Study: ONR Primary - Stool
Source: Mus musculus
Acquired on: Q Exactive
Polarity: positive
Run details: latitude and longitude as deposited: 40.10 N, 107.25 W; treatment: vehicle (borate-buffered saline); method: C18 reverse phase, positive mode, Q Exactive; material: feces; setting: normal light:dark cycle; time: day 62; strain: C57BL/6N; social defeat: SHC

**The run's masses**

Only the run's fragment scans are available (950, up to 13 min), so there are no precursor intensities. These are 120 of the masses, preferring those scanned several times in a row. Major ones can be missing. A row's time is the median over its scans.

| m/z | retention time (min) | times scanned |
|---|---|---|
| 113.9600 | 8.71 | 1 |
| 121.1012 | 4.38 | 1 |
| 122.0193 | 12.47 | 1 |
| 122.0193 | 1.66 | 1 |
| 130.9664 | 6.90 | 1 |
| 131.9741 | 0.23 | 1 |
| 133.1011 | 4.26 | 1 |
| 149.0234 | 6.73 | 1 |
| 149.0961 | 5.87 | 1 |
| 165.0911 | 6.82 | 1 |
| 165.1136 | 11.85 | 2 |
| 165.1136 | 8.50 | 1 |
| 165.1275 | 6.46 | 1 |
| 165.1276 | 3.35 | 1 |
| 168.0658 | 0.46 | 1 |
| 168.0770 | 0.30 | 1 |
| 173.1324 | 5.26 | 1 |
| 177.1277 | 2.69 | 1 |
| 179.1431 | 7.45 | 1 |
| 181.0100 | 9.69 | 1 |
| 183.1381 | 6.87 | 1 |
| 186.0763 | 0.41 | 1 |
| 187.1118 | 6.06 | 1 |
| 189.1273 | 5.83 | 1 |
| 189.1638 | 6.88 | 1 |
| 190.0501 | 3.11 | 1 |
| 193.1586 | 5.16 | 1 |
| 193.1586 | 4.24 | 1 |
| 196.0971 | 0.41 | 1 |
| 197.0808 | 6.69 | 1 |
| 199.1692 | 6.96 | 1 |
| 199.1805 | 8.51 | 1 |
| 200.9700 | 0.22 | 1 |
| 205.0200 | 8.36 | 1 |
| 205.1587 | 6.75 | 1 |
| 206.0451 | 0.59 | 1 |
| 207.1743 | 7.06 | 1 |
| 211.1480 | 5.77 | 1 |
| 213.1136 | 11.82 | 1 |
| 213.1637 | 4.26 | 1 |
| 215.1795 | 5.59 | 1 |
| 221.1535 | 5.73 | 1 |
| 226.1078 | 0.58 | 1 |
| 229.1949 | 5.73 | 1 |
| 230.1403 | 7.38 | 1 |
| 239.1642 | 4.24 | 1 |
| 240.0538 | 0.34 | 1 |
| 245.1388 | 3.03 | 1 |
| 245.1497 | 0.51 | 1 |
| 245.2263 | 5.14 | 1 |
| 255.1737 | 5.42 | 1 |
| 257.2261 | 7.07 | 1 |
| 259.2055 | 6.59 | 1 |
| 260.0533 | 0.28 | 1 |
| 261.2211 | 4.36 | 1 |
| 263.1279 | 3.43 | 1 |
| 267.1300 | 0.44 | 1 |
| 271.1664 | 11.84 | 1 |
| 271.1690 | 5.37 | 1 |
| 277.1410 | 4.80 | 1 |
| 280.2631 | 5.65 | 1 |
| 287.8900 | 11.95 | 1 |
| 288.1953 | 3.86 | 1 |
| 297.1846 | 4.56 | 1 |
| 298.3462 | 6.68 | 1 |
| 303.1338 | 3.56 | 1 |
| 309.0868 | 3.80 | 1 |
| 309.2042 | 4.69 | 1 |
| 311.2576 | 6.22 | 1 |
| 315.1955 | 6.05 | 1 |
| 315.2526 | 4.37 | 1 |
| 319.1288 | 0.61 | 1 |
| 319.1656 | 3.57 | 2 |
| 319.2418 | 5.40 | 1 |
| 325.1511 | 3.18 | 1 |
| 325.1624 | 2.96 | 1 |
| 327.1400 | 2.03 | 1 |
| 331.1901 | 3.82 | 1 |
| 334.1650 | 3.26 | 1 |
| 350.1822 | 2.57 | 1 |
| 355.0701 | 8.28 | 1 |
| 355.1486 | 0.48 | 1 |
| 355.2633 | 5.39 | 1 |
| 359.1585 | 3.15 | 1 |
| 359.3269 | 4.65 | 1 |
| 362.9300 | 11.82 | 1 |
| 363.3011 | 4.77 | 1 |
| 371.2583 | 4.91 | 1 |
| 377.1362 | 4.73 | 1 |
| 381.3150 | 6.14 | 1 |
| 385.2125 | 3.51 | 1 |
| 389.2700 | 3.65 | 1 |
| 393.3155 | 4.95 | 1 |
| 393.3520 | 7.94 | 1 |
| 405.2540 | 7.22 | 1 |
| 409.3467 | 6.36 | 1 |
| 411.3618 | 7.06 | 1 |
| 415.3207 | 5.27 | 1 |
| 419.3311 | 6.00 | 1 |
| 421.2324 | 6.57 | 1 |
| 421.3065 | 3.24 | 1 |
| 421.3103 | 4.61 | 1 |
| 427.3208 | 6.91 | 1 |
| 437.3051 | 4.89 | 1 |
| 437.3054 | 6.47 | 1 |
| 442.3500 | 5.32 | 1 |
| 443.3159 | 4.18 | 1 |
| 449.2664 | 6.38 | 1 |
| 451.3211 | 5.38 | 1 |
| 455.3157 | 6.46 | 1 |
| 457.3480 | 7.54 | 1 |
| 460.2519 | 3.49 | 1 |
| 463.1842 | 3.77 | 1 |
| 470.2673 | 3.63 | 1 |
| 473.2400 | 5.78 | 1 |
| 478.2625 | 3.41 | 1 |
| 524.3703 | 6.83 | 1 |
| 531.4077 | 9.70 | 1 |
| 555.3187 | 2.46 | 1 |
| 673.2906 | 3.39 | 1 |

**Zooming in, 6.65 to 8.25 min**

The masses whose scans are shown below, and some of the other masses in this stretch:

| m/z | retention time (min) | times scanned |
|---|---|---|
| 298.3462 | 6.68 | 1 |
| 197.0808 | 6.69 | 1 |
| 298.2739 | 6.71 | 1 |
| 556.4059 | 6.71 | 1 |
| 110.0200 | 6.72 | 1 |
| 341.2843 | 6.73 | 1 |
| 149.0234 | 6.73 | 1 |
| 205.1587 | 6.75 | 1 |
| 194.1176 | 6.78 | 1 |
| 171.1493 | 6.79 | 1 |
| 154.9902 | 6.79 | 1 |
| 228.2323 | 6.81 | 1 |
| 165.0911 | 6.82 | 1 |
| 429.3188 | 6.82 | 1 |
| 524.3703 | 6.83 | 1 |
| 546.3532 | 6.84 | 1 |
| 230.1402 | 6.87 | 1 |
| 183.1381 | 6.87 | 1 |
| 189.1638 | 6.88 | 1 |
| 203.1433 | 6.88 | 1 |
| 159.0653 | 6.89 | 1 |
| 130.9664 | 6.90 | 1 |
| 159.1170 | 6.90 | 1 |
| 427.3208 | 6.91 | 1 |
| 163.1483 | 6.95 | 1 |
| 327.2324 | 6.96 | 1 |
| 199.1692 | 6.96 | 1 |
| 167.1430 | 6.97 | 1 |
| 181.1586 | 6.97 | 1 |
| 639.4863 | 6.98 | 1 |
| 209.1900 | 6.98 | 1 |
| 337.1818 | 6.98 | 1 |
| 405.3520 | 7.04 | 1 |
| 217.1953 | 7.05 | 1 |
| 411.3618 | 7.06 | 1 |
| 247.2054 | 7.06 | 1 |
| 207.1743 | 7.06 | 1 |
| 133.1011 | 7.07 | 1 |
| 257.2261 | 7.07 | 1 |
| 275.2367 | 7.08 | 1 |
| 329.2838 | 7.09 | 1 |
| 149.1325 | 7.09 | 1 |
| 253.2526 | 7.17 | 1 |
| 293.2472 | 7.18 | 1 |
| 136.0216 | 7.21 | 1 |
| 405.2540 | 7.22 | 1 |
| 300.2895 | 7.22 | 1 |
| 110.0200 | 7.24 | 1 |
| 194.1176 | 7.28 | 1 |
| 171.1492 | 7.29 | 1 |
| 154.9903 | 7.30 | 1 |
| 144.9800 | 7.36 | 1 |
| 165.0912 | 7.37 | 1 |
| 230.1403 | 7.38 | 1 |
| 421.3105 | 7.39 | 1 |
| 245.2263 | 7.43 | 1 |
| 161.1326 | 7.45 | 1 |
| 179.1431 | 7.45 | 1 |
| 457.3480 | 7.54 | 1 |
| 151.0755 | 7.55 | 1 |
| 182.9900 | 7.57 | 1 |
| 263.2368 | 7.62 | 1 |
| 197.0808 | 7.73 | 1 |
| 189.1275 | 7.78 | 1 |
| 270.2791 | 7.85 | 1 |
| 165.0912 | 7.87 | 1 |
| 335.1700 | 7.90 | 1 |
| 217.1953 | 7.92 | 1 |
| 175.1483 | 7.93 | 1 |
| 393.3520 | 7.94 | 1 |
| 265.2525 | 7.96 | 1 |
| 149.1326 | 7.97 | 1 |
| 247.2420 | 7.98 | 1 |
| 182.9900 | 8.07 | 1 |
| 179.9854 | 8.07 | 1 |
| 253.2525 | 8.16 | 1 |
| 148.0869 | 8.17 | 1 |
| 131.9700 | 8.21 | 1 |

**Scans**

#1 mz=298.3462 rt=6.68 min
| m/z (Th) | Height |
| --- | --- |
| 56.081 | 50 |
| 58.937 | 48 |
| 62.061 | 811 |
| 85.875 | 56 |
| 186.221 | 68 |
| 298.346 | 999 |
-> Best ion formula, uncertain: C20H44N+.

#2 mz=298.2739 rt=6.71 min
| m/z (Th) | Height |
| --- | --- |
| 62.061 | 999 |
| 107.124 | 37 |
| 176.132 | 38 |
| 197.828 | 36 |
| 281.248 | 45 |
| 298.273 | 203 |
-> N-acylethanolamine; NAE 16:1; C18H35NO2; [M+H]+.
Annotated peaks: 298.273 precursor; 281.248 C18H33O2+ (NH3 lost); 62.061 C2H8NO+

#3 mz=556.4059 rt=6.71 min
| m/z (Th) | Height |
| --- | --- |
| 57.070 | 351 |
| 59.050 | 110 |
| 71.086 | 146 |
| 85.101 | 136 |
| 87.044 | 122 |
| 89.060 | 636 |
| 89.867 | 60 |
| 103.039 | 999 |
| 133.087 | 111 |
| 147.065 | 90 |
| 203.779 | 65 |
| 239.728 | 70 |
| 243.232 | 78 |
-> [M+NH4]+ of C27H54O10; probably CCCCCCCCCCCOCCOCCOCCOCCOCCOCCOCCOCC(=O)O or a near isomer. Confidence 0.74. Likely class: Carboxylic acids and derivatives.
Annotated peaks: 243.232 C15H31O2+; 147.065 C6H11O4+; 133.087 C6H13O3+; 103.039 C4H7O3+; 89.060 C4H9O2+; 87.044 C4H7O2+; 85.101 C6H13+; 71.086 C5H11+; 59.050 C3H7O+; 57.070 C4H9+

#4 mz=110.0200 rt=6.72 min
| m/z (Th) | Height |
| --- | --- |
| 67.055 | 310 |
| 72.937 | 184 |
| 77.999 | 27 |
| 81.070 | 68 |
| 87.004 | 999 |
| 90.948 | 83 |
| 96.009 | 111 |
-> Unknown.

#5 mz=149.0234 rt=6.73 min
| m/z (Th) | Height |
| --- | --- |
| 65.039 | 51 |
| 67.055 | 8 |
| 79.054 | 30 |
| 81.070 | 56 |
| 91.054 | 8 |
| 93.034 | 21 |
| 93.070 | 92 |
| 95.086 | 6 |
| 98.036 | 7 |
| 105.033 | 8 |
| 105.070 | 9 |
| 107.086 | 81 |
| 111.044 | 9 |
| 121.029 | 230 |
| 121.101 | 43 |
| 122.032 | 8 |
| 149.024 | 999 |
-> Ion formula C8H5O3+; adduct and structure open.

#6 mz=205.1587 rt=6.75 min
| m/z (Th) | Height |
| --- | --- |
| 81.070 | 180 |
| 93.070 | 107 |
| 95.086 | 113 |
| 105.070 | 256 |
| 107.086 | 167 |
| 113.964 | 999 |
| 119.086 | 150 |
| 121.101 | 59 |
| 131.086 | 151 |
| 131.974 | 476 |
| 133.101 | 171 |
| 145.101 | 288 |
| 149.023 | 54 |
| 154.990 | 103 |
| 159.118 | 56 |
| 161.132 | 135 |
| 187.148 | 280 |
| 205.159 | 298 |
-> Ion formula C14H21O+; adduct and structure open. Confidence 0.99.
Candidates for C14H20O [M+H]+, with the chance of each: 12% 2-Benzylidene-1-heptanol, CCCCCC(=Cc1ccccc1)CO; 88% none of these
Annotated peaks: 205.159 precursor; 187.148 C14H19+ (H2O lost); 161.132 C12H17+ (C2H4O lost); 159.118 C12H15+ (C2H6O lost); 145.101 C11H13+ (C3H8O lost); 133.101 C10H13+ (C4H8O lost); 131.086 C10H11+ (C4H10O lost); 121.101 C9H13+ (C5H8O lost); 119.086 C9H11+ (C5H10O lost); 107.086 C8H11+ (C6H10O lost); 105.070 C8H9+ (C6H12O lost); 95.086 C7H11+ (C7H10O lost); 93.070 C7H9+ (C7H12O lost); 81.070 C6H9+ (C8H12O lost)

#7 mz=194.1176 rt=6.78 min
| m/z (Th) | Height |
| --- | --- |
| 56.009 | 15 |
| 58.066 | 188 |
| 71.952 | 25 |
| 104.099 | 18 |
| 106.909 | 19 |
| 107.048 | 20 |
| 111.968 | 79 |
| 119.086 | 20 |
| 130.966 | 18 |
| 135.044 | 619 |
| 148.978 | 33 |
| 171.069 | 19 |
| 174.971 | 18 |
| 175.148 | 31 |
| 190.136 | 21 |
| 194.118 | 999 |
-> Ion formula C11H16NO2+; adduct and structure open. This scan alone may not settle the call. Confidence 0.97.
Candidates for C11H16NO2 [M]+, with the chance of each: 47% (4-carboxyphenyl)methyl-trimethylazanium, C[N+](C)(C)Cc1ccc(C(=O)O)cc1; 53% none of these
Annotated peaks: 194.118 precursor; 135.044 C8H7O2+ (C3H9N lost); 58.066 C3H8N+ (C8H8O2 lost)

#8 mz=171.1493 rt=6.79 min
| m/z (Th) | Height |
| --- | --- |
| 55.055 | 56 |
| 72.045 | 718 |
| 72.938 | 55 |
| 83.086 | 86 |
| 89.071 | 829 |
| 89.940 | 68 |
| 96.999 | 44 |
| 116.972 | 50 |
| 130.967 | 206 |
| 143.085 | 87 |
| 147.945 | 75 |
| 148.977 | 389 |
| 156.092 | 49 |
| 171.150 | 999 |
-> [M+H]+ of C9H18N2O; best candidate, uncertain: 3-Cyclohexyl-1,1-dimethylurea, CN(C)C(=O)NC1CCCCC1. Confidence 0.55.
Candidates for C9H18N2O [M+H]+, with the chance of each: 55% 3-Cyclohexyl-1,1-dimethylurea, CN(C)C(=O)NC1CCCCC1; 45% none of these
Annotated peaks: 171.150 precursor; 89.071 C3H9N2O+ (C6H10 lost); 83.086 C6H11+ (C3H8N2O lost); 72.045 C3H6NO+ (C6H13N lost); 55.055 C4H7+ (C5H12N2O lost)

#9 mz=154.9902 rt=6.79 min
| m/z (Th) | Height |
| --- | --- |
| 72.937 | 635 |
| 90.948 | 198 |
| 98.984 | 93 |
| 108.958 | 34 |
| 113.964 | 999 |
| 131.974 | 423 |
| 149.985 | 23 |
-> Likely inorganic or metal-containing ion. Confidence 0.80.

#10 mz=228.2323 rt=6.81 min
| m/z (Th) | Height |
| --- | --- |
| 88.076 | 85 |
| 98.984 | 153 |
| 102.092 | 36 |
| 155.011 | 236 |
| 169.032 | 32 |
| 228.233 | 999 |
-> Ion formula C14H30NO+; adduct and structure open.

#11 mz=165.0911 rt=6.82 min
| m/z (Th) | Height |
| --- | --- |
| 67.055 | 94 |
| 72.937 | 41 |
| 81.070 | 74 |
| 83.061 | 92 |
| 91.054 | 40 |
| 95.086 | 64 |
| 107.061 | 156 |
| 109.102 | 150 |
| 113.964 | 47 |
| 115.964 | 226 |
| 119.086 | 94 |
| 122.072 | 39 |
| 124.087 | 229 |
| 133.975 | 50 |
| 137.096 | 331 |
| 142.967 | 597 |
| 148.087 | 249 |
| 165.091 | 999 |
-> Ion formula C10H13O2+; adduct and structure open.

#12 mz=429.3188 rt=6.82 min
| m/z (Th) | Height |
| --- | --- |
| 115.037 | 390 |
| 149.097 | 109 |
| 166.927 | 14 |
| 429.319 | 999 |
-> Best ion formula, uncertain: C22H46NaO6+. Confidence 0.88.
Annotated peaks: 429.319 precursor; 149.097 C10H13O+; 115.037 C3H8NaO3+

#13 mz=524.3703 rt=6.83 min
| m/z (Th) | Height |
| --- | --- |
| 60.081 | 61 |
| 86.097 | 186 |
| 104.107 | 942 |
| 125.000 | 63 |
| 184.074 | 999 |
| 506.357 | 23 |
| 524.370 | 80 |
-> Lipid: LPC 18:0 (C26H54NO7P, [M+H]+).
Annotated peaks: 524.370 precursor; 184.074 C5H15NO4P+; 125.000 C2H6O4P+; 104.107 C5H14NO+; 86.097 C5H12N+; 60.081 C3H10N+

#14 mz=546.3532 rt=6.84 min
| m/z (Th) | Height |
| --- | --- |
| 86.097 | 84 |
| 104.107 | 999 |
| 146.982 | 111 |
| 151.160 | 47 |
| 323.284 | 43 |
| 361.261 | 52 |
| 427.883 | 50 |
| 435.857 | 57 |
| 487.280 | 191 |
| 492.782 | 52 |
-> Elutes with scan 13, and the two masses fit one molecule, C26H54NO7P, as [M+H]+ there and [M+Na]+ here. A weak lead: LPC 18:0, C26H54NO7P, [M+Na]+. Confidence 0.61.
Annotated peaks: 487.280 C23H45NaO7P+ (C3H9N lost); 146.982 C2H5NaO4P+; 104.107 C5H14NO+; 86.097 C5H12N+

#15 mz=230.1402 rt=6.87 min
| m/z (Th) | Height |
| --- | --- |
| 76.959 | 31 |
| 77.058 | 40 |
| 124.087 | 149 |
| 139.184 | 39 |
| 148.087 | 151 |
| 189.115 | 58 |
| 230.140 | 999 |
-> Best ion formula, uncertain: C12H16N5+. This scan alone may not settle the call. Confidence 0.90.
Annotated peaks: 230.140 precursor; 148.087 C8H10N3+ (C4H6N2 lost); 124.087 C6H10N3+ (C6H6N2 lost)

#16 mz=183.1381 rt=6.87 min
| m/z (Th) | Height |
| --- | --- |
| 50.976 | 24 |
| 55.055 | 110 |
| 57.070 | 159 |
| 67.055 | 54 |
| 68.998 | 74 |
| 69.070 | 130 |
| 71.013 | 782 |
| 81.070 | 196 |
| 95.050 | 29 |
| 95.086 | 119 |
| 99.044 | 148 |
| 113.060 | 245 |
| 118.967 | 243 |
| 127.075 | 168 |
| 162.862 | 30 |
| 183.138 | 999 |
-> Ion C11H19O2+, likely [M+H]+ of C11H18O2; structure open. Confidence 0.88.
Candidates for C11H18O2 [M+H]+, with the chance of each: 6% 2-hexyl-2,3-dihydropyran-4-one, CCCCCCC1CC(=O)C=CO1; 4% 4-hexyl-3-hydroxycyclopent-2-en-1-one, CCCCCCC1CC(=O)C=C1O; 90% none of these
Annotated peaks: 183.138 precursor; 127.075 C7H11O2+ (C4H8 lost); 113.060 C6H9O2+ (C5H10 lost); 99.044 C5H7O2+ (C6H12 lost); 95.086 C7H11+ (C4H8O2 lost); 81.070 C6H9+ (C5H10O2 lost); 71.013 C3H3O2+ (C8H16 lost); 69.070 C5H9+ (C6H10O2 lost); 68.998 C3HO2+ (C8H18 lost); 67.055 C5H7+ (C6H12O2 lost); 57.070 C4H9+ (C7H10O2 lost); 55.055 C4H7+ (C7H12O2 lost)

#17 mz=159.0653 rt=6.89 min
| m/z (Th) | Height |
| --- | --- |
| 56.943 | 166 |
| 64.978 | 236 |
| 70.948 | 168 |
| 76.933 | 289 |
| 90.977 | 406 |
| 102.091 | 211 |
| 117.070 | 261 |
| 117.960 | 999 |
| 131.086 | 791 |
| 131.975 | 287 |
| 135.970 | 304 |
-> Likely inorganic or metal-containing ion. This scan alone may not settle the call. Confidence 0.78.

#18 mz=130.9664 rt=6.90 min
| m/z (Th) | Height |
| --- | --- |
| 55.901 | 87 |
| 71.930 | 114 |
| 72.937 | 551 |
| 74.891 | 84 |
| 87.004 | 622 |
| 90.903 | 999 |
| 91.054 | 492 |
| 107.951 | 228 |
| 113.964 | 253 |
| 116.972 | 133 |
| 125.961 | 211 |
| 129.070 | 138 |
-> Likely inorganic or metal-containing ion. Confidence 0.80.

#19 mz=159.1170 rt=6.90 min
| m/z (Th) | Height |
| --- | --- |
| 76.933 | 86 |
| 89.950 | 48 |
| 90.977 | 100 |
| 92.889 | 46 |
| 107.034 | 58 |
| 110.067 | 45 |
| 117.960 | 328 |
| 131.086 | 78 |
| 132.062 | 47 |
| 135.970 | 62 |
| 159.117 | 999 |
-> Ion formula C12H15+; adduct and structure open. This scan alone may not settle the call.

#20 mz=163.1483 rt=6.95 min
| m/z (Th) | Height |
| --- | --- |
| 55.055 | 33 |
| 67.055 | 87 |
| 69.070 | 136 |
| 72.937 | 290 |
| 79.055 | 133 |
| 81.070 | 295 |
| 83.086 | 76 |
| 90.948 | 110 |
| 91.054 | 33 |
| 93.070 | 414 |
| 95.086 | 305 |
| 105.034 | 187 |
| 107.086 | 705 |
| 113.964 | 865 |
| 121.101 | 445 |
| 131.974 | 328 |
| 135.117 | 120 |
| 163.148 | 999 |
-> Ion formula C12H19+; adduct and structure open. Possibly formed in the source. Confidence 0.99.
Annotated peaks: 163.148 precursor; 135.117 C10H15+ (C2H4 lost); 121.101 C9H13+ (C3H6 lost); 107.086 C8H11+ (C4H8 lost); 95.086 C7H11+ (C5H8 lost); 93.070 C7H9+ (C5H10 lost); 83.086 C6H11+ (C6H8 lost); 81.070 C6H9+ (C6H10 lost); 79.055 C6H7+ (C6H12 lost); 69.070 C5H9+ (C7H10 lost); 67.055 C5H7+ (C7H12 lost)

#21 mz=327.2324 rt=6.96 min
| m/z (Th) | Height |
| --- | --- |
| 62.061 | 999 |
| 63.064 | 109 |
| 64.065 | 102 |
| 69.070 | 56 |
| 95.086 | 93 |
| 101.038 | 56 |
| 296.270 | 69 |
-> By mass alone: 101.038 C8H5+, 95.086 C7H11+, 69.070 C5H9+, 62.061 C2H8NO+.

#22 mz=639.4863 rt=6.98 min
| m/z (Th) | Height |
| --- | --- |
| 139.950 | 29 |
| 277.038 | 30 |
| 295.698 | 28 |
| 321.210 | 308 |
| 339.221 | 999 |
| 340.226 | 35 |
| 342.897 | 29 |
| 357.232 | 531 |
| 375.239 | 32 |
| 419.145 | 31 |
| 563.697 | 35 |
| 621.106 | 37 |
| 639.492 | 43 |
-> Tentative formulas, best first: C34H73O6P2+, score 0.23; C36H68N2O5P+, score 0.12.

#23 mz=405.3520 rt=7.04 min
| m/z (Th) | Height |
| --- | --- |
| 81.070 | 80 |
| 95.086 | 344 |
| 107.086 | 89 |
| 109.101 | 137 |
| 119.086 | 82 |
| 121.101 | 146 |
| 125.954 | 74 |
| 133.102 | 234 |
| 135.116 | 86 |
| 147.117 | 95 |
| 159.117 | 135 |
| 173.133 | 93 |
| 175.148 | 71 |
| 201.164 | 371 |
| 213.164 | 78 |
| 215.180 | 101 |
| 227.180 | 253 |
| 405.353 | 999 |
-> Ion C30H45+, likely [M+H-2H2O]+ of C30H48O2; structure open. Confidence 0.81.
Annotated peaks: 405.353 precursor; 227.180 C17H23+ (C13H22 lost); 215.180 C16H23+ (C14H22 lost); 213.164 C16H21+ (C14H24 lost); 201.164 C15H21+; 175.148 C13H19+; 173.133 C13H17+; 159.117 C12H15+; 147.117 C11H15+; 135.116 C10H15+; 133.102 C10H13+; 121.101 C9H13+; 119.086 C9H11+; 109.101 C8H13+; 107.086 C8H11+; 95.086 C7H11+; 81.070 C6H9+

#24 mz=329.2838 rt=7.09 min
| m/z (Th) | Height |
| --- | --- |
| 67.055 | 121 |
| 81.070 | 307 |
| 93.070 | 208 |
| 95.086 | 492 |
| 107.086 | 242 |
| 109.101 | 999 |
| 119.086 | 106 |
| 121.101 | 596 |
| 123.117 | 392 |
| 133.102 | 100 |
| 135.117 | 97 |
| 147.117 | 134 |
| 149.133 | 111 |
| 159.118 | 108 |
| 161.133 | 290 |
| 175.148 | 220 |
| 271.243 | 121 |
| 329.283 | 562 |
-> Ion formula C23H37O+; adduct and structure open. Confidence 0.92.
Annotated peaks: 329.283 precursor; 271.243 C20H31+ (C3H6O lost); 175.148 C13H19+ (C10H18O lost); 161.133 C12H17+ (C11H20O lost); 159.118 C12H15+ (C11H22O lost); 149.133 C11H17+ (C12H20O lost); 147.117 C11H15+ (C12H22O lost); 135.117 C10H15+ (C13H22O lost); 133.102 C10H13+ (C13H24O lost); 123.117 C9H15+; 121.101 C9H13+; 119.086 C9H11+; 109.101 C8H13+; 107.086 C8H11+; 95.086 C7H11+; 93.070 C7H9+; 81.070 C6H9+; 67.055 C5H7+

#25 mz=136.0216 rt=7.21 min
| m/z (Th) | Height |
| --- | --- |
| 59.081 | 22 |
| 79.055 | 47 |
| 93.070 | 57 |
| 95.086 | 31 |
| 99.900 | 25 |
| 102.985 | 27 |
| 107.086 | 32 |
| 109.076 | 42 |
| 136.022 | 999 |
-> Likely inorganic or metal-containing ion. This scan alone may not settle the call. Confidence 0.78.

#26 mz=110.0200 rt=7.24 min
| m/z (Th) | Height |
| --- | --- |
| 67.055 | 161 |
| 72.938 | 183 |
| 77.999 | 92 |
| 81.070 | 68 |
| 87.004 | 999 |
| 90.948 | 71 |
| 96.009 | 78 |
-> Not annotated.

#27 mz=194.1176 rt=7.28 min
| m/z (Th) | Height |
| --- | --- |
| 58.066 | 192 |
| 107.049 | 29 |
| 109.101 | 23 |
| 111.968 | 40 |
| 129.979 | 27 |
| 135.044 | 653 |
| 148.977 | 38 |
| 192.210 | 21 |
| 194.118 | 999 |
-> [M]+ of C11H16NO2; best candidate, uncertain: (4-carboxyphenyl)methyl-trimethylazanium, C[N+](C)(C)Cc1ccc(C(=O)O)cc1. Confidence 0.58.
Candidates for C11H16NO2 [M]+, with the chance of each: 58% (4-carboxyphenyl)methyl-trimethylazanium, C[N+](C)(C)Cc1ccc(C(=O)O)cc1; 6% (3-carboxyphenyl)methyl-trimethylazanium, C[N+](C)(C)Cc1cccc(C(=O)O)c1; 36% none of these
Annotated peaks: 194.118 precursor; 135.044 C8H7O2+ (C3H9N lost); 107.049 C7H7O+ (C4H9NO lost); 58.066 C3H8N+ (C8H8O2 lost)

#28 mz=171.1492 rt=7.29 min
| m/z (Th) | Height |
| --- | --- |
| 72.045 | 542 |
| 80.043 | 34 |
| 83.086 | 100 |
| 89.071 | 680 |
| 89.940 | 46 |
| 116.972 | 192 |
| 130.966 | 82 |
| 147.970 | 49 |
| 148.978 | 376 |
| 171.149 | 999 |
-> [M+H]+ of C9H18N2O; best candidate, uncertain: 3-Cyclohexyl-1,1-dimethylurea, CN(C)C(=O)NC1CCCCC1. Confidence 0.58.
Candidates for C9H18N2O [M+H]+, with the chance of each: 58% 3-Cyclohexyl-1,1-dimethylurea, CN(C)C(=O)NC1CCCCC1; 42% none of these
Annotated peaks: 171.149 precursor; 89.071 C3H9N2O+ (C6H10 lost); 83.086 C6H11+ (C3H8N2O lost); 72.045 C3H6NO+ (C6H13N lost)

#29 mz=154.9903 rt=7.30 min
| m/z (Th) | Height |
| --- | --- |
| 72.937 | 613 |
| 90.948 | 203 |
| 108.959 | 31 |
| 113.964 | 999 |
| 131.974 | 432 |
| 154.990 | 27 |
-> Likely inorganic or metal-containing ion. Confidence 0.80.

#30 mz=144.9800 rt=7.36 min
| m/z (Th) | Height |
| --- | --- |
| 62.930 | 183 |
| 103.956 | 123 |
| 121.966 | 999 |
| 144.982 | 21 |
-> Likely inorganic or metal-containing ion. This scan alone may not settle the call. Confidence 0.78.

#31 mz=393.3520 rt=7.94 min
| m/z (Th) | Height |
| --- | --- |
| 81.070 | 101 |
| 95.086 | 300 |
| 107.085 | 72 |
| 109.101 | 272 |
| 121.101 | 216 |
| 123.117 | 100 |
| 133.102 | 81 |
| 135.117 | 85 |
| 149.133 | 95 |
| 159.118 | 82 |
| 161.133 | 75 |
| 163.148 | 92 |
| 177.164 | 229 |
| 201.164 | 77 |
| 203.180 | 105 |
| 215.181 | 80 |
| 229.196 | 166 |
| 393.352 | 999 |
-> Ion formula C29H45+; adduct and structure open. Confidence 1.00.
Annotated peaks: 393.352 precursor; 229.196 C17H25+ (C12H20 lost); 215.181 C16H23+ (C13H22 lost); 203.180 C15H23+ (C14H22 lost); 201.164 C15H21+ (C14H24 lost); 177.164 C13H21+; 163.148 C12H19+; 161.133 C12H17+; 159.118 C12H15+; 149.133 C11H17+; 135.117 C10H15+; 133.102 C10H13+; 123.117 C9H15+; 121.101 C9H13+; 109.101 C8H13+; 107.085 C8H11+; 95.086 C7H11+; 81.070 C6H9+

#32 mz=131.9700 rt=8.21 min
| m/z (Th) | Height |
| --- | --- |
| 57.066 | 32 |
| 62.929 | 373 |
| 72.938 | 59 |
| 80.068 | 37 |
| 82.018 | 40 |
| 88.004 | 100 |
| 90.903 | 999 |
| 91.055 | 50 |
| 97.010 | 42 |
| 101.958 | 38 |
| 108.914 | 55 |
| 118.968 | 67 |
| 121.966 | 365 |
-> Likely inorganic or metal-containing ion. Confidence 0.80.

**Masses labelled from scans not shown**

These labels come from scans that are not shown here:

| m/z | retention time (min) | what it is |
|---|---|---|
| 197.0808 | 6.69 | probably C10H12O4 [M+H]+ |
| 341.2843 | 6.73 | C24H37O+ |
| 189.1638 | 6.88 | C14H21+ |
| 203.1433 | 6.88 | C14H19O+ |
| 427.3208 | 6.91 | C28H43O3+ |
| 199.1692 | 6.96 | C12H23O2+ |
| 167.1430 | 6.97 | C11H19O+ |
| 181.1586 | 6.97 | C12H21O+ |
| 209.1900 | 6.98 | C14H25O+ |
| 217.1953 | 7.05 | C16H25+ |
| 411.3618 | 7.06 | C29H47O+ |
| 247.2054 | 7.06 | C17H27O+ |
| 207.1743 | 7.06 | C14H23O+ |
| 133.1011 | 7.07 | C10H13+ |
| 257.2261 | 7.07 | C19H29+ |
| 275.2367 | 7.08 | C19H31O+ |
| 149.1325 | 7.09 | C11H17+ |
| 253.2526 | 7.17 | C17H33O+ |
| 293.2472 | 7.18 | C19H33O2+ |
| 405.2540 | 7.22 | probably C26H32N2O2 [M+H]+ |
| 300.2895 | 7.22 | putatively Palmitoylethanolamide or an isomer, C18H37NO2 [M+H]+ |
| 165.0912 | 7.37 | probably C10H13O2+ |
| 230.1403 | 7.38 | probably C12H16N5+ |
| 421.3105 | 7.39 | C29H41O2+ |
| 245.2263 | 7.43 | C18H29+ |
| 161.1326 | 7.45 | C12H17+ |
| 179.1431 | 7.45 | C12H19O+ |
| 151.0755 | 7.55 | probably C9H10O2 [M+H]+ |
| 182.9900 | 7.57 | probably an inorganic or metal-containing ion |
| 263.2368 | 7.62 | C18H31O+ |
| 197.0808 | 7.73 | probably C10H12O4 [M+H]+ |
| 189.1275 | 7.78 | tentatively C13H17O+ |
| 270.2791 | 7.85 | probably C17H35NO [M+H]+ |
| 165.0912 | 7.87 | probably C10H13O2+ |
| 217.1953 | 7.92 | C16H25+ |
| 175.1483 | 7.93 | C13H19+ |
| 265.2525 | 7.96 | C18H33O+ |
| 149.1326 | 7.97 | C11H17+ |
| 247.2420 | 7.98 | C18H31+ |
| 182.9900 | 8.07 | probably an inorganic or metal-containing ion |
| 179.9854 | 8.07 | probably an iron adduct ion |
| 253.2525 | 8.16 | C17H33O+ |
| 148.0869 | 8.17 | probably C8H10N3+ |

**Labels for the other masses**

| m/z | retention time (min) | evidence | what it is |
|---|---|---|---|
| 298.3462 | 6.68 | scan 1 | tentatively C20H44N+ |
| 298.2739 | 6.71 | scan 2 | NAE 16:1, C18H35NO2 [M+H]+ |
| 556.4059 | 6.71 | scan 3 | likely CCCCCCCCCCCOCCOCCOCCOCCOCCOCCOCCOCC(=O)O or an isomer, C27H54O10 [M+NH4]+, usually a lab contaminant |
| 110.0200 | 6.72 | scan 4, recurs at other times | no label (perhaps background, or a peak's tail) |
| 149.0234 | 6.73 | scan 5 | probably C8H5O3+ |
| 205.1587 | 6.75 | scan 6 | C14H21O+ |
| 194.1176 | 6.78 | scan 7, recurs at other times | probably C11H16NO2+ (perhaps background, or a peak's tail) |
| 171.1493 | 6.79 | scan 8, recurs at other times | tentatively 3-Cyclohexyl-1,1-dimethylurea, C9H18N2O [M+H]+ (perhaps background, or a peak's tail) |
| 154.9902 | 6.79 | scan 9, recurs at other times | probably an inorganic or metal-containing ion (perhaps background, or a peak's tail) |
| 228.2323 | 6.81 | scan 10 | probably C14H30NO+ |
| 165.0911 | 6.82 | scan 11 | probably C10H13O2+ |
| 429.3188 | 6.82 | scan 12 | tentatively C22H46NaO6+ |
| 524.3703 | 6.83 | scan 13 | LPC 18:0, C26H54NO7P [M+H]+ |
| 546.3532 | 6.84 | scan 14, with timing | probably [M+Na]+ of the molecule that gives 524.3703 (LPC 18:0) |
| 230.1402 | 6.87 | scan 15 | tentatively C12H16N5+ |
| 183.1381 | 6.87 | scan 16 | probably C11H18O2 [M+H]+ |
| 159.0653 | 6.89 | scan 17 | probably an inorganic or metal-containing ion |
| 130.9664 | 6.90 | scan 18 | probably an inorganic or metal-containing ion |
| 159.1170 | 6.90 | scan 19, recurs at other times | probably C12H15+ (perhaps background, or a peak's tail) |
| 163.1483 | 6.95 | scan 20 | C12H19+ |
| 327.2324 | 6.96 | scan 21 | no label |
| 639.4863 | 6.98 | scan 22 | no label |
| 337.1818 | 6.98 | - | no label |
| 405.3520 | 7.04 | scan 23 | probably C30H48O2 [M+H-2H2O]+ |
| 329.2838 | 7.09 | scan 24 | C23H37O+ |
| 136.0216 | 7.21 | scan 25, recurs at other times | probably an inorganic or metal-containing ion (perhaps background, or a peak's tail) |
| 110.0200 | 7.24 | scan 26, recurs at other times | no label (perhaps background, or a peak's tail) |
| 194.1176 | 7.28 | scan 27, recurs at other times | tentatively (4-carboxyphenyl)methyl-trimethylazanium, C11H16NO2 [M]+, usually a lab contaminant (perhaps background, or a peak's tail) |
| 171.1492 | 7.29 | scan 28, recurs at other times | tentatively 3-Cyclohexyl-1,1-dimethylurea, C9H18N2O [M+H]+ (perhaps background, or a peak's tail) |
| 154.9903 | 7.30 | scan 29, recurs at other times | probably an inorganic or metal-containing ion (perhaps background, or a peak's tail) |
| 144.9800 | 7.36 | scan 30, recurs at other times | probably an inorganic or metal-containing ion (perhaps background, or a peak's tail) |
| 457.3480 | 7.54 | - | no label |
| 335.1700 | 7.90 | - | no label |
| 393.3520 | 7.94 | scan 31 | C29H45+ |
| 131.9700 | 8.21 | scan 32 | probably an inorganic or metal-containing ion |

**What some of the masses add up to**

- At 6.83 min, 2 masses probably come from one molecule, LPC 18:0 (C26H54NO7P): 524.3703 [M+H]+ and 546.3532 [M+Na]+.